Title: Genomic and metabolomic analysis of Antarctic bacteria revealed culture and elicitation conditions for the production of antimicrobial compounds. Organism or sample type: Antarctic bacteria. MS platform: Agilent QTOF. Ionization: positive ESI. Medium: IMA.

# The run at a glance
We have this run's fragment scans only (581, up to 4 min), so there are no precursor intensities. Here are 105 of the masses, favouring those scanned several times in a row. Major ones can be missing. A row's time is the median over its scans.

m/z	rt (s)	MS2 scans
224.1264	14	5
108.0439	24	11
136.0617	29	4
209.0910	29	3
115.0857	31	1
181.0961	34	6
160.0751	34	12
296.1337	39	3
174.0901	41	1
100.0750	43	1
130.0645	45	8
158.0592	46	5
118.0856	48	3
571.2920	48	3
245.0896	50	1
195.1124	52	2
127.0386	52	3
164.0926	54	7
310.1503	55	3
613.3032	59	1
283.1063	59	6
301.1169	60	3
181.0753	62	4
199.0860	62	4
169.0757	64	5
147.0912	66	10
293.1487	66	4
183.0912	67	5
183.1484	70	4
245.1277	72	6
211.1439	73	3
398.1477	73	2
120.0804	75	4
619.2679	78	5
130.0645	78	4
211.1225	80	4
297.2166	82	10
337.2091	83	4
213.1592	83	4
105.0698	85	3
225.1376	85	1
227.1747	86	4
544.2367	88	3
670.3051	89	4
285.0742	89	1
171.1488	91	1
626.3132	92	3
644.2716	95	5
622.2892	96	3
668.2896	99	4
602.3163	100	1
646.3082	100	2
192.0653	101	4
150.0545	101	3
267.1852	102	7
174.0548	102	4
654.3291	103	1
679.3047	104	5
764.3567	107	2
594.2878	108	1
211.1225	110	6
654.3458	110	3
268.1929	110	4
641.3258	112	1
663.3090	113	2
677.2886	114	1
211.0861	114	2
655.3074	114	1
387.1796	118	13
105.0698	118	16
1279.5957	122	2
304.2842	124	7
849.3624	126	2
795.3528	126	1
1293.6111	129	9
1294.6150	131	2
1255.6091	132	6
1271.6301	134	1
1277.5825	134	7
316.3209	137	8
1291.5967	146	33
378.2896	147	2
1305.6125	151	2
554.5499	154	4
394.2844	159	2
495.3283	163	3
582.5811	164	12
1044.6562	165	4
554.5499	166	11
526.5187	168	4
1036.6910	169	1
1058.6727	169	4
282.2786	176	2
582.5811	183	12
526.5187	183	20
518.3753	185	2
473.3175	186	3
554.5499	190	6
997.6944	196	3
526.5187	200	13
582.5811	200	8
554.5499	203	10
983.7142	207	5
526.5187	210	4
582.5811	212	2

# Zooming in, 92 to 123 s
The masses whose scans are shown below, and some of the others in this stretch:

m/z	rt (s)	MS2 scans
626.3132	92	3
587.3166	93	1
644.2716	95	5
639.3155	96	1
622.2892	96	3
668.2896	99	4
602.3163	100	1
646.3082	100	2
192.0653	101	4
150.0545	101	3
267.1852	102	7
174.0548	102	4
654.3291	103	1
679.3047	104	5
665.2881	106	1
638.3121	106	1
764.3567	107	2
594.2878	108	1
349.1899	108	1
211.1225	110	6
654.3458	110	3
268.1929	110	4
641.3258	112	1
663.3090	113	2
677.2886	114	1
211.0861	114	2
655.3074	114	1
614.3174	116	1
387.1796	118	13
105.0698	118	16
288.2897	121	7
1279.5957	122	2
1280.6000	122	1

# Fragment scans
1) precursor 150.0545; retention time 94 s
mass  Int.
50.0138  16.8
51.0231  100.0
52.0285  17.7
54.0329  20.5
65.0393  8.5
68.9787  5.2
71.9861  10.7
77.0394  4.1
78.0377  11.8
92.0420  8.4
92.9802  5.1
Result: C8H8NO2+; most likely C8H7NO2 as [M+H]+. No structure assigned. Confidence 0.95.
Fragment ions:
  77.0394 C6H5+ (loss of C2H3NO2)
  65.0393 C5H5+ (loss of C3H3NO2)
  54.0329 C3H4N+ (loss of C5H4O2)
  51.0231 C4H3+ (loss of C4H5NO2)

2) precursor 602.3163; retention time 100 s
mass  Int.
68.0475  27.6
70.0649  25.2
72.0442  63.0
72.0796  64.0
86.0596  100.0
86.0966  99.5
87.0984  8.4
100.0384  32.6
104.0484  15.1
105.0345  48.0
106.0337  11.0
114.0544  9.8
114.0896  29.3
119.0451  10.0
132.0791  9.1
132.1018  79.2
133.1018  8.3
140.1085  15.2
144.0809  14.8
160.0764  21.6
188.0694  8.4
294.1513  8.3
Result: By mass alone: 144.0809 C10H10N+, 86.0966 C5H12N+, 86.0596 C4H8NO+, 72.0796 C4H10N+, 72.0442 C3H6NO+, 70.0649 C4H8N+. Commonly read as 86.0966 (leucine or isoleucine immonium), 70.0649 (proline immonium), though other structures fit.

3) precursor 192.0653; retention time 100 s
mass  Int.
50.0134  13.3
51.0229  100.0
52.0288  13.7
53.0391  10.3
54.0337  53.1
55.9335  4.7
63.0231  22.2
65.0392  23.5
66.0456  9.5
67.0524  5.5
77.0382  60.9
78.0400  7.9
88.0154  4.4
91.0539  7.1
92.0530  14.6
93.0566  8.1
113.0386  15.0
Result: C10H10NO3+; most likely C10H9NO3 as [M+H]+. No structure assigned. Confidence 0.76.
Fragment ions:
  113.0386 C9H5+ (loss of CH5NO3)
  91.0539 C7H7+
  77.0382 C6H5+
  67.0524 C5H7+
  65.0392 C5H5+
  63.0231 C5H3+
  54.0337 C3H4N+
  53.0391 C4H5+
  51.0229 C4H3+

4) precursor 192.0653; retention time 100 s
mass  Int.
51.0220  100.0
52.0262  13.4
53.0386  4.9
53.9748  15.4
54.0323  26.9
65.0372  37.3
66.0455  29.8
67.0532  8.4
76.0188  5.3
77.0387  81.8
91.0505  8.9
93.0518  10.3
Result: C10H10NO3+; most likely C10H9NO3 as [M+H]+. No structure assigned. Confidence 0.77.
Fragment ions:
  77.0387 C6H5+
  67.0532 C5H7+
  65.0372 C5H5+
  54.0323 C3H4N+
  53.0386 C4H5+
  51.0220 C4H3+

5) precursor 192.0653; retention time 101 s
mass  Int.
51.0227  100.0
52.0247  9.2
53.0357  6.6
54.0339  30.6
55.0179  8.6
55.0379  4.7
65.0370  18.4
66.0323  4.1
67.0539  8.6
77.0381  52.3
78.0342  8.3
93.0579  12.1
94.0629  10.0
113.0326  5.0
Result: Composition C10H10NO3+; not identified further. Confidence 0.97.
Fragment ions:
  78.0342 C5H4N+
  77.0381 C6H5+
  67.0539 C5H7+
  66.0323 C4H4N+
  65.0370 C5H5+
  55.0179 C3H3O+
  54.0339 C3H4N+
  51.0227 C4H3+

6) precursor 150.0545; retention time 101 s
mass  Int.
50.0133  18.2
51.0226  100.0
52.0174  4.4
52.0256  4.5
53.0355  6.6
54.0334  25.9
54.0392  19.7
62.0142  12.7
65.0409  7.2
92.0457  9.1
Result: C8H8NO2+; most likely C8H7NO2 as [M+H]+. No structure assigned. Confidence 0.94.
Fragment ions:
  54.0334 C3H4N+ (loss of C5H4O2)
  51.0226 C4H3+ (loss of C4H5NO2)

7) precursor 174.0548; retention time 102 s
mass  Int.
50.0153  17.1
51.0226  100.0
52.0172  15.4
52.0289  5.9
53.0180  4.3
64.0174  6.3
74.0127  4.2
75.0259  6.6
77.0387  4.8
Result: Tentative composition C10H8NO2+. This ion alone may not settle the call. Confidence 0.72.
Fragment ions:
  77.0387 C6H5+ (loss of C4H3NO2)
  64.0174 C4H2N+
  52.0172 C3H2N+
  51.0226 C4H3+

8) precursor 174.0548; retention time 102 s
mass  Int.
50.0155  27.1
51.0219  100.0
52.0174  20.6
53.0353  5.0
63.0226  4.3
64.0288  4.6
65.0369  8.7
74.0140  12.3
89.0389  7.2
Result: Tentative composition C10H8NO2+. This ion alone may not settle the call. Confidence 0.52.
Fragment ions:
  89.0389 C7H5+ (loss of C3H3NO2)
  65.0369 C5H5+
  63.0226 C5H3+
  52.0174 C3H2N+
  51.0219 C4H3+

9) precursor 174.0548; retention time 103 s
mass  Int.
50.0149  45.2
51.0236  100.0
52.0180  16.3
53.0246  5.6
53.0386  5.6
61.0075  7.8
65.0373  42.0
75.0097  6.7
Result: The ion is best explained as C10H8NO2+.
Fragment ions:
  65.0373 C5H5+
  53.0386 C4H5+
  52.0180 C3H2N+
  51.0236 C4H3+

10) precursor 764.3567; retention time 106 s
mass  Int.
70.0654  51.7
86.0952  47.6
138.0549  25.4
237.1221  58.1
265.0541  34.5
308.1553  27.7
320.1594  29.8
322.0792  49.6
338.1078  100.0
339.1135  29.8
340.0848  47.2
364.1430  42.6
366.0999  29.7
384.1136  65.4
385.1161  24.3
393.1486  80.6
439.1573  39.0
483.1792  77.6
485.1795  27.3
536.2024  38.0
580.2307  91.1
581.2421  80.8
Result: By mass alone: 86.0952 C5H12N+, 70.0654 C4H8N+. Commonly read as 86.0952 (leucine or isoleucine immonium), 70.0654 (proline immonium), though other structures fit.

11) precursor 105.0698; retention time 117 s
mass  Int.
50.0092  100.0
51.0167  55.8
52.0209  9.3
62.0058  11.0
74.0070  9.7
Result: Composition C8H9+; not identified further. Some main peaks are unassigned, so the spectrum may be mixed.

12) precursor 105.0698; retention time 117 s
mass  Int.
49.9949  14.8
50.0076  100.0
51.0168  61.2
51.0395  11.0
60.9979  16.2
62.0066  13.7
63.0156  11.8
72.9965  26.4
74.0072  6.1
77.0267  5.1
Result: Composition C8H9+; not identified further. Some main peaks are unassigned, so the spectrum may be mixed.

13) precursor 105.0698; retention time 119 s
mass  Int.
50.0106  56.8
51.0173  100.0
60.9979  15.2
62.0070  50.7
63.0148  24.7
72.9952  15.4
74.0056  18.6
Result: Composition C8H9+; not identified further. Some main peaks are unassigned, so the spectrum may be mixed.

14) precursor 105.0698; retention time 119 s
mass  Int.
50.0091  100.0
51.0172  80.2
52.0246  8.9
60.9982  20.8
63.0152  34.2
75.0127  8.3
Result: Composition C8H9+; not identified further. Some main peaks are unassigned, so the spectrum may be mixed.

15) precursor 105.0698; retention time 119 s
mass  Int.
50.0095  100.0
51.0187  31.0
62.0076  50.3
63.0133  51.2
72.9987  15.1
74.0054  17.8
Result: Composition C8H9+; not identified further. Some main peaks are unassigned, so the spectrum may be mixed.

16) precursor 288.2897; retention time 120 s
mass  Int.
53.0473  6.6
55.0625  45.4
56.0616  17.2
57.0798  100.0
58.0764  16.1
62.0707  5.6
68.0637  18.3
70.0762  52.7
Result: Tentative composition C17H38NO2+. A better scan would help confirm this. Some main peaks are unassigned, so the spectrum may be mixed.

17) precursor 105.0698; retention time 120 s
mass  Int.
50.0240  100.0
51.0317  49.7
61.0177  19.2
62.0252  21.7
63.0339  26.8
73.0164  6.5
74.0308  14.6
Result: Tentative composition C8H9+. Some main peaks are unassigned, so the spectrum may be mixed.

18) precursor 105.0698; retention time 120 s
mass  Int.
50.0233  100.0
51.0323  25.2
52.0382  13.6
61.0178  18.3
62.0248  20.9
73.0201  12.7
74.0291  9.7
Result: Tentative composition C8H9+. Some main peaks are unassigned, so the spectrum may be mixed.

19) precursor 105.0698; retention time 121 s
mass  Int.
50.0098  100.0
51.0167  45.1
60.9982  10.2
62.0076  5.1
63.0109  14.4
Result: Composition C8H9+; not identified further. Some main peaks are unassigned, so the spectrum may be mixed.

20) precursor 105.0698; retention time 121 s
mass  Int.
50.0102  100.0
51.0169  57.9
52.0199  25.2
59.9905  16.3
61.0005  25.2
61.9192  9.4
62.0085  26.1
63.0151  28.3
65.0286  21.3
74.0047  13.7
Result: Composition C8H9+; not identified further. Some main peaks are unassigned, so the spectrum may be mixed.

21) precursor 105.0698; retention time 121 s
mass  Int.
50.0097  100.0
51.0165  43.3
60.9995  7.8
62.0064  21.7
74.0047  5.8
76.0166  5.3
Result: Composition C8H9+; not identified further. Some main peaks are unassigned, so the spectrum may be mixed.

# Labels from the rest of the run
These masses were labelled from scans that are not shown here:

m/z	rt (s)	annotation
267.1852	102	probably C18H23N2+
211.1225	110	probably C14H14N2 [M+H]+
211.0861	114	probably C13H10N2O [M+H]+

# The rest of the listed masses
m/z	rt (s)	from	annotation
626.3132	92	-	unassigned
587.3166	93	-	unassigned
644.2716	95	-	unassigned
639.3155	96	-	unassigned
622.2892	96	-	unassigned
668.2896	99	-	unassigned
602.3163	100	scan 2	unassigned
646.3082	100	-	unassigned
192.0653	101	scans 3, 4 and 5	probably C10H9NO3 [M+H]+
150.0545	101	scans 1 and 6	probably C8H7NO2 [M+H]+
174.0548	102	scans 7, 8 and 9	tentatively C10H8NO2+
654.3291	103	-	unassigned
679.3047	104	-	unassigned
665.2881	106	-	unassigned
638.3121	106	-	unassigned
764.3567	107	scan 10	unassigned
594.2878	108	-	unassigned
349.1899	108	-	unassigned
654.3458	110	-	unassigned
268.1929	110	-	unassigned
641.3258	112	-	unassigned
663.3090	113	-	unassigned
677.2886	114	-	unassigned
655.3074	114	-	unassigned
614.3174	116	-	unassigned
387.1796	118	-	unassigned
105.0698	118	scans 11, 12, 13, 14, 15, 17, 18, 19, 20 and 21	probably C8H9+ (the spectrum may be mixed)
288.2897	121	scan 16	tentatively C17H38NO2+ (the spectrum may be mixed)
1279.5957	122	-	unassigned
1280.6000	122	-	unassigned